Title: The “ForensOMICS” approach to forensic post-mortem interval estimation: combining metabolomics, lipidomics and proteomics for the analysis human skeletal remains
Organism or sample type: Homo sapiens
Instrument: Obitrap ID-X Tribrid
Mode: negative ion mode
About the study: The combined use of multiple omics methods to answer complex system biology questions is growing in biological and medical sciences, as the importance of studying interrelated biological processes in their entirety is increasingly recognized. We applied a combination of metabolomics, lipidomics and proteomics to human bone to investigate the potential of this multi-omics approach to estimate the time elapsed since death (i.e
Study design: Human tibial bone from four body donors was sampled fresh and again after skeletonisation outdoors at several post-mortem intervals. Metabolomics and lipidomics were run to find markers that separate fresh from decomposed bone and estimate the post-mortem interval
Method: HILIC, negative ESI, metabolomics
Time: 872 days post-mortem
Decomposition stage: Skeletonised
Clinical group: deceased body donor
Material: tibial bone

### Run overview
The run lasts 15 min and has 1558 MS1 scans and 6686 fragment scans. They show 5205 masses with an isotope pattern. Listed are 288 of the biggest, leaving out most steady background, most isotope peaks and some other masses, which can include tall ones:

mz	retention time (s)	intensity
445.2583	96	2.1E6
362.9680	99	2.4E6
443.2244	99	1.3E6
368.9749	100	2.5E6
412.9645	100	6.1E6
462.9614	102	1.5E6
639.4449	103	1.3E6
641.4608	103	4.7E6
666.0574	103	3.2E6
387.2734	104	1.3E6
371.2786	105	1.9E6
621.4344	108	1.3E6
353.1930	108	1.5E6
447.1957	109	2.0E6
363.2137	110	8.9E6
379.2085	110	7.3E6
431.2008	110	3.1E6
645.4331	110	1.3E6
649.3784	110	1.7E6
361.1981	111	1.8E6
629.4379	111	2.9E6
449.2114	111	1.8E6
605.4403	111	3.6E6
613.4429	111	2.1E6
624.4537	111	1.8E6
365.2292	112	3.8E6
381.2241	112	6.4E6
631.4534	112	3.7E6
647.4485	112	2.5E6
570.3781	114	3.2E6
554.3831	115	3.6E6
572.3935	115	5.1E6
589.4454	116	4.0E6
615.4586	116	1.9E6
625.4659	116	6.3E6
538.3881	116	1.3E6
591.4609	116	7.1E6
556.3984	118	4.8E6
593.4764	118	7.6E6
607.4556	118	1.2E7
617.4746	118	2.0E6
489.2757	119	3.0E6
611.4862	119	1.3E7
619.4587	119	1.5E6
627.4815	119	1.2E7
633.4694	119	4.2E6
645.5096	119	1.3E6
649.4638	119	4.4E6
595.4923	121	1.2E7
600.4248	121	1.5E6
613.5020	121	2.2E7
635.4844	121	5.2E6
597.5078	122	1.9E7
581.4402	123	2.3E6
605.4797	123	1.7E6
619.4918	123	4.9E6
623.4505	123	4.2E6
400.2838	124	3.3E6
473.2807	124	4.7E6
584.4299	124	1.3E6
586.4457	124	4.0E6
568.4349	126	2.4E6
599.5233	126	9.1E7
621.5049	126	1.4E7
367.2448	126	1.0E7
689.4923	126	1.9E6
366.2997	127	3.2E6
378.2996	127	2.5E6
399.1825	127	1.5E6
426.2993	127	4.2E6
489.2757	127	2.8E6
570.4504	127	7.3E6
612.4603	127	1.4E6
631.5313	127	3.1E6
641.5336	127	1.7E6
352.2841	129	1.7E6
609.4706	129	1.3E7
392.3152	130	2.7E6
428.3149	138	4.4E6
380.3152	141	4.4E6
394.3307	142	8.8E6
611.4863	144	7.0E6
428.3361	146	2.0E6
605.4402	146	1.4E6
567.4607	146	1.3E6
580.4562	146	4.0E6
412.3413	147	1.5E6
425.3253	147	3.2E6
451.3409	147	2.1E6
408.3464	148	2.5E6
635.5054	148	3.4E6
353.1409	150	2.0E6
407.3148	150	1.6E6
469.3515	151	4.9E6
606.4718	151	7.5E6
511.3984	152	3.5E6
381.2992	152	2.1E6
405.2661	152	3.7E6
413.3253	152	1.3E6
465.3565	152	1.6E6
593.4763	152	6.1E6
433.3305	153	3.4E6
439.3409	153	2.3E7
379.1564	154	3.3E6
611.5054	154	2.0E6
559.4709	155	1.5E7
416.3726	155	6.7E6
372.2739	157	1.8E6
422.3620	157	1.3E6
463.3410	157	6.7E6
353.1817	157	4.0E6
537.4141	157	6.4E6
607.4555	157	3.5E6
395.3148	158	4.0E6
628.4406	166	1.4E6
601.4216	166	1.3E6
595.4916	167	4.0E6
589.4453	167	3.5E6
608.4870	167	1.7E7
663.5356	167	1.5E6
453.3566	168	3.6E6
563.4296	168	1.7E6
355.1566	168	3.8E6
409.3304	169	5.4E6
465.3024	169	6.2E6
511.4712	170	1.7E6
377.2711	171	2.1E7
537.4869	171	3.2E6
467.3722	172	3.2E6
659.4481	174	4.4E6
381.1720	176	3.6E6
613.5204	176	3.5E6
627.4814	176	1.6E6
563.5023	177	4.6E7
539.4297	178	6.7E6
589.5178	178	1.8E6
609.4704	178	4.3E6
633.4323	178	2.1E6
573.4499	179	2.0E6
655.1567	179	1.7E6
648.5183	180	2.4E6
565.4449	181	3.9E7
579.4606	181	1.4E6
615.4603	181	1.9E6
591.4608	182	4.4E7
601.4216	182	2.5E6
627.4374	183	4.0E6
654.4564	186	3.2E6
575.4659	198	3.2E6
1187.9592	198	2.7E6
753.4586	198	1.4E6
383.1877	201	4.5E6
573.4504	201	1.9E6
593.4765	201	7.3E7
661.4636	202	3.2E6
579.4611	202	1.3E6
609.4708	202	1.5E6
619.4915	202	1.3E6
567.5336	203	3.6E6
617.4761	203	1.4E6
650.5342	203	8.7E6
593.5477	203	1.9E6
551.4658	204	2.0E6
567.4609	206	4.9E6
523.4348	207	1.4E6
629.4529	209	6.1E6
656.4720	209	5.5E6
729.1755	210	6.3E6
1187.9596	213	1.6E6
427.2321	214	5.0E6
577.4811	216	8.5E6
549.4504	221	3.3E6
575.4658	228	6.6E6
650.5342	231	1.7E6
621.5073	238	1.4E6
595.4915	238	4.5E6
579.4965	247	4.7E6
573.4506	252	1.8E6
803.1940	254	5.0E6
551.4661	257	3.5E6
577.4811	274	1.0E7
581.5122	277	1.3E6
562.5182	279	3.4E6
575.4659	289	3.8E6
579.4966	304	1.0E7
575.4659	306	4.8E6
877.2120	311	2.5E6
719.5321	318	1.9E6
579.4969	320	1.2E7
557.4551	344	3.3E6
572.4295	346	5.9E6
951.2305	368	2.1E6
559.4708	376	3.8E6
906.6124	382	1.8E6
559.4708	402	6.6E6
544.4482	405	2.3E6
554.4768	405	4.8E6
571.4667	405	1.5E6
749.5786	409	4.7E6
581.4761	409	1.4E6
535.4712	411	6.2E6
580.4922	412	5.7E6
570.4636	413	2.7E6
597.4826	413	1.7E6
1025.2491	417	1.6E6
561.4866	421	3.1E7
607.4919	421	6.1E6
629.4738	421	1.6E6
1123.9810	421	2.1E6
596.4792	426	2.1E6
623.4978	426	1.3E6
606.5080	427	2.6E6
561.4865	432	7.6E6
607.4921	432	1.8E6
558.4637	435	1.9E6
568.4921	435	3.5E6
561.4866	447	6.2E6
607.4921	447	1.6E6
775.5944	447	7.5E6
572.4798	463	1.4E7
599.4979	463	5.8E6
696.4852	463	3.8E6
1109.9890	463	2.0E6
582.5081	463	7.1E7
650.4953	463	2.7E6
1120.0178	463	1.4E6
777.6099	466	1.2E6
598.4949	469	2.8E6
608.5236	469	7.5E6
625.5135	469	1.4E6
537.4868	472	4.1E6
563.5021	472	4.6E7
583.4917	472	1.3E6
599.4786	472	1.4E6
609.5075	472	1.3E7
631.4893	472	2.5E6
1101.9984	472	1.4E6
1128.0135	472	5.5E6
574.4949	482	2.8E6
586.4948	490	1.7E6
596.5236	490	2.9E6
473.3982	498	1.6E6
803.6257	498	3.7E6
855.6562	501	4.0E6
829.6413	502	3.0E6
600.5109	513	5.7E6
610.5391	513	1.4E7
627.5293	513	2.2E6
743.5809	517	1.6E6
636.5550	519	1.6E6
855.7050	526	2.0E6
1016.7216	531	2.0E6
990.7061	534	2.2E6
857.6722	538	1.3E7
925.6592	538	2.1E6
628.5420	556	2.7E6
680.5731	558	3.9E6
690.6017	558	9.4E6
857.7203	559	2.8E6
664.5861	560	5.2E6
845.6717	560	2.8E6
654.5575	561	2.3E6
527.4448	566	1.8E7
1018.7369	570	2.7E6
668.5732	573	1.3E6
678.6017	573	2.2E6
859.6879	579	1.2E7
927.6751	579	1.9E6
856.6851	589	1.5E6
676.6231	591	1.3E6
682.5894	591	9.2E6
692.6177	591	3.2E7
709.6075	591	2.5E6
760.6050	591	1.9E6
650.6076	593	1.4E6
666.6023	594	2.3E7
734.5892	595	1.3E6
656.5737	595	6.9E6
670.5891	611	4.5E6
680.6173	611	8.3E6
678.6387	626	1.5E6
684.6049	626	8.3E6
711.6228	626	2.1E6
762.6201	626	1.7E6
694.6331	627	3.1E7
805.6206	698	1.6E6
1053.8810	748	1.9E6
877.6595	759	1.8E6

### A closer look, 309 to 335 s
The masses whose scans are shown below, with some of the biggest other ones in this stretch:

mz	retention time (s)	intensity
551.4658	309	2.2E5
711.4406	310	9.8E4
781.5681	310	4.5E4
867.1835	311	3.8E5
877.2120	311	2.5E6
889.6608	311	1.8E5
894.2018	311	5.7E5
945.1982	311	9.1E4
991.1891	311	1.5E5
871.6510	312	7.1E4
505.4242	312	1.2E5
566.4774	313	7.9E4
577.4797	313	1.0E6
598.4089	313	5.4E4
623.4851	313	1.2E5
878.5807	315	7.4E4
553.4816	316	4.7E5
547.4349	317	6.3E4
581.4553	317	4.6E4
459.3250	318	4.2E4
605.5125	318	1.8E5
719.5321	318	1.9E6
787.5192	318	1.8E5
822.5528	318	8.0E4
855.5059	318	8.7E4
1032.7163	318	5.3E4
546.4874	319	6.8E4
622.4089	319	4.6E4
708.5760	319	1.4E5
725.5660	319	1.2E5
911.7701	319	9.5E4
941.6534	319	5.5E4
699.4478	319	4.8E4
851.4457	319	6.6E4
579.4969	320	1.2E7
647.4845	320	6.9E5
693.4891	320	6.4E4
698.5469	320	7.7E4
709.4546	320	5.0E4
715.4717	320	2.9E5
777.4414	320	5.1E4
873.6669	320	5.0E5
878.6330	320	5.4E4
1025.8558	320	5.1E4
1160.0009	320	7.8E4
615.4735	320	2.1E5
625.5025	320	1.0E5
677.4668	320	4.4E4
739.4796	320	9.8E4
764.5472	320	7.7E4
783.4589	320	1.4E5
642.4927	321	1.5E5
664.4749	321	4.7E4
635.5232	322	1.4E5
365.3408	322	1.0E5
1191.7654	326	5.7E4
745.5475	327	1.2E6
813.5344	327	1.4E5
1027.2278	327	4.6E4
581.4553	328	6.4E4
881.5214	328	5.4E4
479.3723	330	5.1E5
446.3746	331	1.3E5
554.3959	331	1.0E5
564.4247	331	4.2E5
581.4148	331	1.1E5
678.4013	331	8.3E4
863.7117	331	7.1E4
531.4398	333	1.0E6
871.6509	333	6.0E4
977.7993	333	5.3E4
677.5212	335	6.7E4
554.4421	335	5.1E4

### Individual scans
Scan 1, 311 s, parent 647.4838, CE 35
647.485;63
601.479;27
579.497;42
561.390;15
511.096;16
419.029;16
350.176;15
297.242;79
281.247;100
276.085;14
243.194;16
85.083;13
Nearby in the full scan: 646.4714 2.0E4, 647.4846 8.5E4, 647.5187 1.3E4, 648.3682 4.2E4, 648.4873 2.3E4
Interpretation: Losses from the precursor: CH2O2 to 601.479. Ranked ion formulas (unconfirmed): C34H67N2O9-, score 0.30. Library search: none.

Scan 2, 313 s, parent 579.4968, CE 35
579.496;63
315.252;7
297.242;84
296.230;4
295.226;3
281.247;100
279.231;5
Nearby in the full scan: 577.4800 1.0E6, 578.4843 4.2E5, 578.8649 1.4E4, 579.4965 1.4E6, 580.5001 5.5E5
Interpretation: Ion formula C36H67O5-; adduct and structure open. (p = 0.92). Likely class: Fatty Acyls.
Peaks: m/z 279.231 C18H31O2- | m/z 281.247 C18H33O2- | m/z 297.242 C18H33O3- | m/z 315.252 C18H35O4- | m/z 579.496 precursor

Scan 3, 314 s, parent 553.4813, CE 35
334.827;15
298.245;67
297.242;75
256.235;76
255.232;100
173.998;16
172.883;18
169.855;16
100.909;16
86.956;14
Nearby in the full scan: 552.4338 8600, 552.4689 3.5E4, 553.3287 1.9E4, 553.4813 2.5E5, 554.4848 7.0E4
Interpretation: Ion formula C34H65O5-; adduct and structure open. Much of the strong signal is not assigned to this ion.

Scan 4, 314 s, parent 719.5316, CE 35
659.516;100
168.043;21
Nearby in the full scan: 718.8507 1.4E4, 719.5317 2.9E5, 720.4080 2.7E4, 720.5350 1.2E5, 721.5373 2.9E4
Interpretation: SM 32:1;O2, C37H75N2O6P, [M+HCOO]-; sphingomyelin by its class-specific fragments. Sum composition; the individual chains are not resolved.

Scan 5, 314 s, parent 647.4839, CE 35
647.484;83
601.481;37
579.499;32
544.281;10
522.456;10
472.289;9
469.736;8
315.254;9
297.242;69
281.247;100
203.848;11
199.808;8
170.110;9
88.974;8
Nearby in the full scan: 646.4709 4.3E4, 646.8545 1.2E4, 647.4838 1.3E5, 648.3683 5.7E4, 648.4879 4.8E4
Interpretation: Comes out with scan 2, and the two masses fit one molecule, C36H68O5, as [M-H]- there and [M-H+HCOONa]- here. So this ion is probably C37H68NaO7-.
Peaks: m/z 315.254 C18H35O4- | m/z 601.481 C36H66NaO5- (loss of CH2O2) | m/z 647.484 precursor

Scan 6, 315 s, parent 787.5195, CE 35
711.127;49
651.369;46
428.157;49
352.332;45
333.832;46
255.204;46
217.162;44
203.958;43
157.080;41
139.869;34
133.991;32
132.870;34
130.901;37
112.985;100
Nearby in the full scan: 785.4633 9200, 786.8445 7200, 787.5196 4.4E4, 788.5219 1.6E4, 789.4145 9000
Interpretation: Comes out with scan 4, and together they fit one molecule, C37H75N2O6P, as [M+HCOO]- there and [M+HCOO+HCOONa]- here. That would make the ion C39H77N2NaO10P-.

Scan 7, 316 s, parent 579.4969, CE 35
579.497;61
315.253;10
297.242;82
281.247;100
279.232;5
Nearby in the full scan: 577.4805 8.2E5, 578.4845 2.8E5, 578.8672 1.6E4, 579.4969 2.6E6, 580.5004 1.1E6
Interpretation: Ion formula C36H67O5-; adduct and structure open. (p = 0.92). Likely class: Fatty Acyls.
Peaks: m/z 279.232 C18H31O2- | m/z 281.247 C18H33O2- | m/z 297.242 C18H33O3- | m/z 315.253 C18H35O4- | m/z 579.497 precursor

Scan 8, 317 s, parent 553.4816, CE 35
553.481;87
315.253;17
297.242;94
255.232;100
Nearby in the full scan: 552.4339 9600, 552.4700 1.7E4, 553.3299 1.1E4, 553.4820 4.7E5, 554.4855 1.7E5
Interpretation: Ion formula C34H65O5-; adduct and structure open. (p = 0.98). Likely class: Fatty Acyls.
Peaks: m/z 255.232 C16H31O2- | m/z 297.242 C18H33O3- | m/z 315.253 C18H35O4- | m/z 553.481 precursor

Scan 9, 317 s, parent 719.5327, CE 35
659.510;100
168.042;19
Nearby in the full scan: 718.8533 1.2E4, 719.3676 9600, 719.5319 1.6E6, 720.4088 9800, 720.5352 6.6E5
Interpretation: Ion formula probably C38H76N2O8P-. (p = 0.74).
Peaks: m/z 168.042 C4H11NO4P- | m/z 659.510 C36H72N2O6P- (loss of C2H4O2)

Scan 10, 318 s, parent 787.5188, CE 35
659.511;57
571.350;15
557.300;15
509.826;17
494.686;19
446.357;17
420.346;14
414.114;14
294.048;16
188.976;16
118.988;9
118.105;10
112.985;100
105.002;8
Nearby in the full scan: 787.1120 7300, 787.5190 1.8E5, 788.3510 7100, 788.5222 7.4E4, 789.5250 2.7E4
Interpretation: Elutes with scan 4, and the two masses fit one molecule, C37H75N2O6P, as [M+HCOO]- there and [M+HCOO+HCOONa]- here. The ion is then C39H77N2NaO10P-.
Peaks: m/z 112.985 C2H2NaO4- | m/z 118.988 CH5NaO3P- | m/z 188.976 C2H2N2NaO7- | m/z 446.357 C26H49NNaO3-

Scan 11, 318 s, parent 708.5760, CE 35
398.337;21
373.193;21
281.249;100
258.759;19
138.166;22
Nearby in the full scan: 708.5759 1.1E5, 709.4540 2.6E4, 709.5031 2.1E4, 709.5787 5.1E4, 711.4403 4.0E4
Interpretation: Ion formula probably C42H78NO7-. (p = 0.53).
Peaks: m/z 281.249 C18H33O2-

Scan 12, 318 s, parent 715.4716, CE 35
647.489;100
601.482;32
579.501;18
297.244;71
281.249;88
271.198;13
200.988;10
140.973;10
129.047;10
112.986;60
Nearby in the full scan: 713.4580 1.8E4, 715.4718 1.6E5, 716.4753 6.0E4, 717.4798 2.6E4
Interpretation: Ion C40H66F3O7-, likely [M+CF3COO]- of C38H66O5; structure open. This ion alone may not settle the call. (p = 0.74).
Peaks: m/z 112.986 C2F3O2- | m/z 281.249 C18H33O2- | m/z 297.244 C18H33O3-

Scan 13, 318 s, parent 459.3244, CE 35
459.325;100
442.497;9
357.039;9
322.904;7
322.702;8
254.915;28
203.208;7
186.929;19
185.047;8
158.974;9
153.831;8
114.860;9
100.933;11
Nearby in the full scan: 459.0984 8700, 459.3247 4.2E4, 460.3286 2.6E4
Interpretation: Ion formula probably C32H43O2-. This ion alone may not settle the call.

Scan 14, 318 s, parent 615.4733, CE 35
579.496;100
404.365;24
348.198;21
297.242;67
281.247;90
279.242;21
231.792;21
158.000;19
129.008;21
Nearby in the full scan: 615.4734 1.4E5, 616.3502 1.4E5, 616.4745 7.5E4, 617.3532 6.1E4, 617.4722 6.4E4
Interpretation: Comes out with scan 2, and the two masses fit one molecule, C36H68O5, as [M-H]- there and [M+Cl]- here. The ion is then C36H68ClO5-.
Peaks: m/z 281.247 C18H33O2- | m/z 297.242 C18H33O3- | m/z 579.496 C36H67O5- (loss of HCl)

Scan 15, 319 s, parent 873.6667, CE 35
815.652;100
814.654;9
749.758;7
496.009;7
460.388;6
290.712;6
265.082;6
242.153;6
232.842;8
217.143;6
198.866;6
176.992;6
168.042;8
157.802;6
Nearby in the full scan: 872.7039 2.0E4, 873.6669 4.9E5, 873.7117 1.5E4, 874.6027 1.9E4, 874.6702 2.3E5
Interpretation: Likely the lipid SM 42:2;O3 (C47H93N2O7P, [M+HCOO]-). A better scan would help confirm this. (p = 0.77).
Peaks: m/z 168.042 C4H11NO4P- | m/z 217.143 C11H21O4- | m/z 460.388 C26H55NO3P- | m/z 815.652 C47H92O8P- (loss of CH2N2O)

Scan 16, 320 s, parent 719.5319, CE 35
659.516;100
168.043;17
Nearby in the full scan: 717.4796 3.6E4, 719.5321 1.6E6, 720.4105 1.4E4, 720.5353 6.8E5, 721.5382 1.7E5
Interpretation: Ion formula probably C38H76N2O8P-.

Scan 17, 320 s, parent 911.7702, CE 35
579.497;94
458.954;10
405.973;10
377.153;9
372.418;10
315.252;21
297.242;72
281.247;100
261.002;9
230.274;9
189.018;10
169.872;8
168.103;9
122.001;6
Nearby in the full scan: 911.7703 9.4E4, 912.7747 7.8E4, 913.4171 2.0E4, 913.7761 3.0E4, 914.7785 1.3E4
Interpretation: Ion formula probably C58H103O7-. (p = 0.59).
Peaks: m/z 281.247 C18H33O2- | m/z 297.242 C18H33O3- | m/z 315.252 C18H35O4- | m/z 579.497 C36H67O5-

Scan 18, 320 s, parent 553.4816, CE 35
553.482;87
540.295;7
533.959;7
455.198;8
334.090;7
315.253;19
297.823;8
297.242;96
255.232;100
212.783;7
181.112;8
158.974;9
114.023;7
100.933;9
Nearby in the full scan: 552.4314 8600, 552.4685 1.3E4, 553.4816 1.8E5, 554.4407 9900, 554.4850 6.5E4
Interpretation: Ion formula probably C34H65O5-. A better scan would help confirm this. (p = 0.90).
Peaks: m/z 255.232 C16H31O2- | m/z 297.242 C18H33O3- | m/z 315.253 C18H35O4- | m/z 553.482 precursor

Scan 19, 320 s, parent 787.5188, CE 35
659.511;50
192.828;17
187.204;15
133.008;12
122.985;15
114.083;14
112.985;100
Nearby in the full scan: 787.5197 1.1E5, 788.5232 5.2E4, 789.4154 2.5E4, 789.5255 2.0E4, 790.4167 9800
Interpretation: Elutes with scan 4, and together they fit one molecule, C37H75N2O6P, as [M+HCOO]- there and [M+HCOO+HCOONa]- here. That would make the ion C39H77N2NaO10P-.
Peaks: m/z 112.985 C2H2NaO4- | m/z 122.985 C2H4O4P-

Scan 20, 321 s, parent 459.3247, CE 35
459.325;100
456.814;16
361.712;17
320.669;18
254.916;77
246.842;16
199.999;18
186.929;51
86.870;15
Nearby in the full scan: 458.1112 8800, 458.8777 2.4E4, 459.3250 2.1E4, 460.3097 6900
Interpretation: Ion formula C32H43O2-; adduct and structure open. This ion alone may not settle the call. Much of the strong signal is not assigned to this ion. The spectrum may be mixed.

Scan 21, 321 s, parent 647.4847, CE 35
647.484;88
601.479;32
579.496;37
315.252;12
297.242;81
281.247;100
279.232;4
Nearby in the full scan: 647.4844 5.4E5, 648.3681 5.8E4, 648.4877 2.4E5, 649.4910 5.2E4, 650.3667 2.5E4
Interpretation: Elutes with scan 12, and together they fit one molecule, C38H66O5, as [M+CF3COO]- there and [M+HCOO]- here. From this scan alone: Ion formula probably C37H68NaO7-. This ion alone may not settle the call. (p = 0.86).
Peaks: m/z 315.252 C18H35O4- | m/z 601.479 C36H66NaO5- (loss of CH2O2) | m/z 647.484 precursor

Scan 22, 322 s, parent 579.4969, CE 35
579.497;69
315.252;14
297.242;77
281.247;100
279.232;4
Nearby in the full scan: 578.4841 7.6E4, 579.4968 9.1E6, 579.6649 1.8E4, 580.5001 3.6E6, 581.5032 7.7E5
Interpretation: Ion formula C36H67O5-; adduct and structure open. (p = 0.92). Likely class: Fatty Acyls.
Peaks: m/z 281.247 C18H33O2- | m/z 297.242 C18H33O3- | m/z 315.252 C18H35O4- | m/z 579.497 precursor

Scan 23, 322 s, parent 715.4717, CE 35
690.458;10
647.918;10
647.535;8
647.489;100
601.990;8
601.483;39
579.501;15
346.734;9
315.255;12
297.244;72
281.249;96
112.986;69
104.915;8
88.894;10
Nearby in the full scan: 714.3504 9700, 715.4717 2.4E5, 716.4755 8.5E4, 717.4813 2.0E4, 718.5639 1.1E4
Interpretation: Ion C40H66F3O7-, likely [M+CF3COO]- of C38H66O5; structure open. This ion alone may not settle the call. (p = 0.72).
Peaks: m/z 112.986 C2F3O2- | m/z 281.249 C18H33O2- | m/z 297.244 C18H33O3- | m/z 315.255 C18H35O4-

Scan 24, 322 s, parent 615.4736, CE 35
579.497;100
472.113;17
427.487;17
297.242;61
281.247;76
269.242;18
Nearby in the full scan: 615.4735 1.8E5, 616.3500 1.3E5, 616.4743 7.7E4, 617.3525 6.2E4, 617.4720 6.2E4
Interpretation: Elutes with scan 2, and together they fit one molecule, C36H68O5, as [M-H]- there and [M+Cl]- here. The ion is then C36H68ClO5-.
Peaks: m/z 281.247 C18H33O2- | m/z 297.242 C18H33O3- | m/z 579.497 C36H67O5- (loss of HCl)

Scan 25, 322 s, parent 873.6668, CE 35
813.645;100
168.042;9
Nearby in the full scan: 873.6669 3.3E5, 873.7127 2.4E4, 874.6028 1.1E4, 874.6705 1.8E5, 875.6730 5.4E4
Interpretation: Likely the lipid SM 42:2;O3 (C47H93N2O7P, [M+HCOO]-). A better scan would help confirm this. (p = 0.77).
Peaks: m/z 168.042 C4H11NO4P- | m/z 813.645 C46H90N2O7P- (loss of C2H4O2)

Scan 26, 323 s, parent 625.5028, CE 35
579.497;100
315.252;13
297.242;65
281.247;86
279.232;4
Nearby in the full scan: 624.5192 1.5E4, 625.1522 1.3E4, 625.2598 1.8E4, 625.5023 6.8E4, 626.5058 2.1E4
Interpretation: Appears at about the same time as scan 2, and together they fit one molecule, C36H68O5, as [M-H]- there and [M+HCOO]- here. That would make the ion C37H69O7-.
Peaks: m/z 281.247 C18H33O2- | m/z 297.242 C18H33O3- | m/z 315.252 C18H35O4- | m/z 579.497 C36H67O5- (loss of CH2O2)

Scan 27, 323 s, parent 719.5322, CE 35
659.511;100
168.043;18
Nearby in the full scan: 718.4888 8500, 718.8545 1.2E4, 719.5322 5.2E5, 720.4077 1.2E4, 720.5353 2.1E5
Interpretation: Ion formula probably C38H76N2O8P-. (p = 0.74).
Peaks: m/z 168.043 C4H11NO4P- | m/z 659.511 C36H72N2O6P- (loss of C2H4O2)

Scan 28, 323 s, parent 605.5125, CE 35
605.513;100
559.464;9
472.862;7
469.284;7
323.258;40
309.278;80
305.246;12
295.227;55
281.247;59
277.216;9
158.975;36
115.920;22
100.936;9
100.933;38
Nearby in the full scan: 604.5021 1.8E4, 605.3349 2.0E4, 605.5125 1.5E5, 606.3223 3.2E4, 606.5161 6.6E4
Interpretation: Ranked ion formulas (unconfirmed): C33H69N2O7-, score 0.16. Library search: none.

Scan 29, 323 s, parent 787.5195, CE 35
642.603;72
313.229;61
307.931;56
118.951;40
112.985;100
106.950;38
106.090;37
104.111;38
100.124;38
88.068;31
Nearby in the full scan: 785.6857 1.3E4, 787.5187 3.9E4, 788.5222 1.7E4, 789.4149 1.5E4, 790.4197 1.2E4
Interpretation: Appears at about the same time as scan 4, and the two masses fit one molecule, C37H75N2O6P, as [M+HCOO]- there and [M+HCOO+HCOONa]- here. That would make the ion C39H77N2NaO10P-.

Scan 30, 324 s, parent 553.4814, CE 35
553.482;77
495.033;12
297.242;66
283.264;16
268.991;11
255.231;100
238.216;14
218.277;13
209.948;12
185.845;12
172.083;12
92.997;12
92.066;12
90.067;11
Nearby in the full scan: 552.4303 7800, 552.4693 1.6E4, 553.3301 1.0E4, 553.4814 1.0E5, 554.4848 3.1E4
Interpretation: Ion formula probably C34H65O5-. (p = 0.61).
Peaks: m/z 255.231 C16H31O2- | m/z 283.264 C18H35O2- | m/z 297.242 C18H33O3- | m/z 553.482 precursor

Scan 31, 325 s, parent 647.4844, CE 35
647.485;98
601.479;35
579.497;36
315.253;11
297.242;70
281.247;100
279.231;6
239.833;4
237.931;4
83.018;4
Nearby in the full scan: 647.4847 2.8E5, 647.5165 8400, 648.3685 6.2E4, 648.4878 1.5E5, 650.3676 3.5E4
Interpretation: Comes out with scan 12, and the two masses fit one molecule, C38H66O5, as [M+CF3COO]- there and [M+HCOO]- here. Without that clue: Ion formula probably C37H68NaO7-. This ion alone may not settle the call. (p = 0.84).
Peaks: m/z 315.253 C18H35O4- | m/z 601.479 C36H66NaO5- (loss of CH2O2) | m/z 647.485 precursor

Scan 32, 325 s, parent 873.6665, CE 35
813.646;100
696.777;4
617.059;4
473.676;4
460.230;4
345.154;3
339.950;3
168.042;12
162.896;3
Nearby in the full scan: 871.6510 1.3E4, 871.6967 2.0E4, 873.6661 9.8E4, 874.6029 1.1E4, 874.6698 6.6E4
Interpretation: Likely the lipid SM 42:2;O3 (C47H93N2O7P, [M+HCOO]-). A better scan would help confirm this. (p = 0.77).
Peaks: m/z 168.042 C4H11NO4P- | m/z 813.646 C46H90N2O7P- (loss of C2H4O2)

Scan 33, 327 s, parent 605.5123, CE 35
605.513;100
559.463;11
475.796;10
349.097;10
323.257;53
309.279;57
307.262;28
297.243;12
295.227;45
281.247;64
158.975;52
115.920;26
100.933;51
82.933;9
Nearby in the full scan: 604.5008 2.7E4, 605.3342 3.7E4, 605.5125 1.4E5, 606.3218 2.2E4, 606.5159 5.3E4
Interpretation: Ranked ion formulas (unconfirmed): C38H69O5-, score 0.74; C33H69N2O7-, score 0.10. The first would be C38H70O5 as [M-H]-. Assuming C38H69O5-: fragments: 323.257 C20H35O3-, 309.279 C20H37O2-, 307.262 C20H35O2-, 297.243 C18H33O3-, 295.227 C18H31O3-, 281.247 C18H33O2-. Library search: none.

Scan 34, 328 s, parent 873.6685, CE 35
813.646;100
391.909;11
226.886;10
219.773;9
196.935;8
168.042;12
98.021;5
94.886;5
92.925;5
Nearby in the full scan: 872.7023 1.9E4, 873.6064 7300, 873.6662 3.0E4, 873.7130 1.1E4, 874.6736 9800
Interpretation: Likely the lipid SM 42:2;O3 (C47H93N2O7P, [M+HCOO]-). A better scan would help confirm this. (p = 0.77).
Peaks: m/z 168.042 C4H11NO4P- | m/z 813.646 C46H90N2O7P- (loss of C2H4O2)

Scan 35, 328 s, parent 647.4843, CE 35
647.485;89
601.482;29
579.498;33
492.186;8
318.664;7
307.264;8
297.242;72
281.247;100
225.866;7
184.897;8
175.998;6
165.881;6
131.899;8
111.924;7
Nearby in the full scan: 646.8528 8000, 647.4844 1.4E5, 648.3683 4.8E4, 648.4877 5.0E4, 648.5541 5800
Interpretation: Comes out with scan 12, and together they fit one molecule, C38H66O5, as [M+CF3COO]- there and [M+HCOO]- here. From this scan alone: Losses from the precursor: CH2O2 to 601.482. Ranked ion formulas (unconfirmed): C34H67N2O9-, score 0.38; C39H67O7-, score 0.30. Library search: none.

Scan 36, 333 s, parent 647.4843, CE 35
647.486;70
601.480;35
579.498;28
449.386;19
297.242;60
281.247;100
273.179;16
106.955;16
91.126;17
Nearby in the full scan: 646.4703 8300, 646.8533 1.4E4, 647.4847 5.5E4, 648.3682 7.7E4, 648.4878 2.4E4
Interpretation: This mass peaks at the same time as that of scan 12, and together they fit one molecule, C38H66O5, as [M+CF3COO]- there and [M+HCOO]- here. Without that clue: Losses from the precursor: CH2O2 to 601.480. Ranked ion formulas (unconfirmed): C34H67N2O9-, score 0.56. Assuming C34H67N2O9-: assigned product ions: 601.480 C33H65N2O7-, 297.242 C18H33O3-, 281.247 C18H33O2-, 273.179 C13H25N2O4-. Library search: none.

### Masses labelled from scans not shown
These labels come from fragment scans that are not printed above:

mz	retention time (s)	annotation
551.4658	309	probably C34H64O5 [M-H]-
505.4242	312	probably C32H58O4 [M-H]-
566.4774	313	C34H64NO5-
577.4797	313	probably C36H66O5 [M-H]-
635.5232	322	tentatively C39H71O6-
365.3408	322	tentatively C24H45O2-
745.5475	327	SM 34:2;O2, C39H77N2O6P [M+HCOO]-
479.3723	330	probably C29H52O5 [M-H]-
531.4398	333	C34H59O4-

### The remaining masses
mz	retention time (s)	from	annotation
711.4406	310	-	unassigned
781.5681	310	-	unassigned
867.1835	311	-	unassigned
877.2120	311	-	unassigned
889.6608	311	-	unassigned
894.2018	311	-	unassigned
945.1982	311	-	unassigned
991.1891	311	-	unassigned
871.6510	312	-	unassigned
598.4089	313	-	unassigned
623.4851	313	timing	probably [M+HCOO]- of the molecule that gives 577.4797 (C36H66O5)
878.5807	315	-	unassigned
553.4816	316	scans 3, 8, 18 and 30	probably C34H65O5- (the spectrum may be mixed)
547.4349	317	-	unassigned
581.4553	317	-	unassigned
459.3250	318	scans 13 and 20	tentatively C32H43O2-
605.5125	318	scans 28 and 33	unassigned
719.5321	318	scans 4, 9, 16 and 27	SM 32:1;O2, C37H75N2O6P [M+HCOO]-
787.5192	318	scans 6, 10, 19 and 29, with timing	probably [M+HCOO+HCOONa]- of the molecule that gives 719.5321 (SM 32:1;O2)
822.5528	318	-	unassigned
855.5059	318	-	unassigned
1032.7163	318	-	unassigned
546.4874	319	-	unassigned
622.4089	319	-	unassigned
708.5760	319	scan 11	tentatively C42H78NO7-, which with 698.5469 and 725.5660 fits [M+HCOO]- of C41H77NO5
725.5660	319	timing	probably [M+NO3]- of the molecule that gives 708.5760 (tentatively C41H77NO5)
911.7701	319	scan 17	tentatively C58H103O7-
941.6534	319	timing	probably [M+HCOO+HCOONa]- of the molecule that gives 873.6669 (likely SM 42:2;O3)
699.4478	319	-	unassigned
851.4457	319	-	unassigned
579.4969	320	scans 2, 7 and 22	C36H67O5-, which with 625.5025, 615.4735, 642.4927, 693.4891 and 1160.0009 fits [M-H]- of C36H68O5
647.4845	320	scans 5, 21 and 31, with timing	tentatively C37H68NaO7-, though it may just be [M+HCOO]- of the molecule that gives 715.4717 (C38H66O5)
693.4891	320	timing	probably [M+CF3COO]- of the molecule that gives 579.4969 (C36H68O5)
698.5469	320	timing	probably [M+Cl]- of the molecule that gives 708.5760 (tentatively C41H77NO5)
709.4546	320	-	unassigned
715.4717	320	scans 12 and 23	probably C38H66O5 [M+CF3COO]-
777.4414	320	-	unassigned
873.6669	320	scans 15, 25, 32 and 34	likely SM 42:2;O3, C47H93N2O7P [M+HCOO]-
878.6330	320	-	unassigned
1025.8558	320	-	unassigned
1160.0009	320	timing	probably [2M-H]- of the molecule that gives 579.4969 (C36H68O5)
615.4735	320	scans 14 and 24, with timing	probably [M+Cl]- of the molecule that gives 579.4969 (C36H68O5)
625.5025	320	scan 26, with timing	probably [M+HCOO]- of the molecule that gives 579.4969 (C36H68O5)
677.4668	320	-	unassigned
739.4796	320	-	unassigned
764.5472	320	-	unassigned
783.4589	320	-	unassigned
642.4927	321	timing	probably [M+NO3]- of the molecule that gives 579.4969 (C36H68O5)
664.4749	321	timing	probably [M+NO3]- of the molecule that gives 715.4717 (C38H66O5)
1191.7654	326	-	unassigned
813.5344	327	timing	probably [M+HCOO+HCOONa]- of the molecule that gives 745.5475 (SM 34:2;O2)
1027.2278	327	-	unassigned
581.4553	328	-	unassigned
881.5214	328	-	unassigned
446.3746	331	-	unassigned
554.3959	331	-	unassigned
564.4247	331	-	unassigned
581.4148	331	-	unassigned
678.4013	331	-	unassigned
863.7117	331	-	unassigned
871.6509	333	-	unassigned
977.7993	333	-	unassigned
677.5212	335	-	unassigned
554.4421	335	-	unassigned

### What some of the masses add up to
- At 313 s, 2 masses probably come from one molecule, C36H66O5: 577.4797 [M-H]- and 623.4851 [M+HCOO]-.
- At 318 s, 2 masses probably come from one molecule, SM 32:1;O2 (C37H75N2O6P): 719.5321 [M+HCOO]- and 787.5192 [M+HCOO+HCOONa]-.
- At 319 s, 3 masses probably come from one molecule, C41H77NO5: 708.5760 [M+HCOO]-, 698.5469 [M+Cl]- and 725.5660 [M+NO3]-.
- At 320 s, 2 masses probably come from one molecule, likely SM 42:2;O3 (C47H93N2O7P): 873.6669 [M+HCOO]- and 941.6534 [M+HCOO+HCOONa]-.
- At 320 s, 2 masses probably come from one molecule, C38H66O5: 715.4717 [M+CF3COO]- and 664.4749 [M+NO3]-.
- At 320 s, 6 masses probably come from one molecule, C36H68O5: 579.4969 [M-H]-, 625.5025 [M+HCOO]-, 615.4735 [M+Cl]-, 642.4927 [M+NO3]-, 693.4891 [M+CF3COO]- and 1160.0009 [2M-H]-.
- At 327 s, 2 masses probably come from one molecule, SM 34:2;O2 (C39H77N2O6P): 745.5475 [M+HCOO]- and 813.5344 [M+HCOO+HCOONa]-.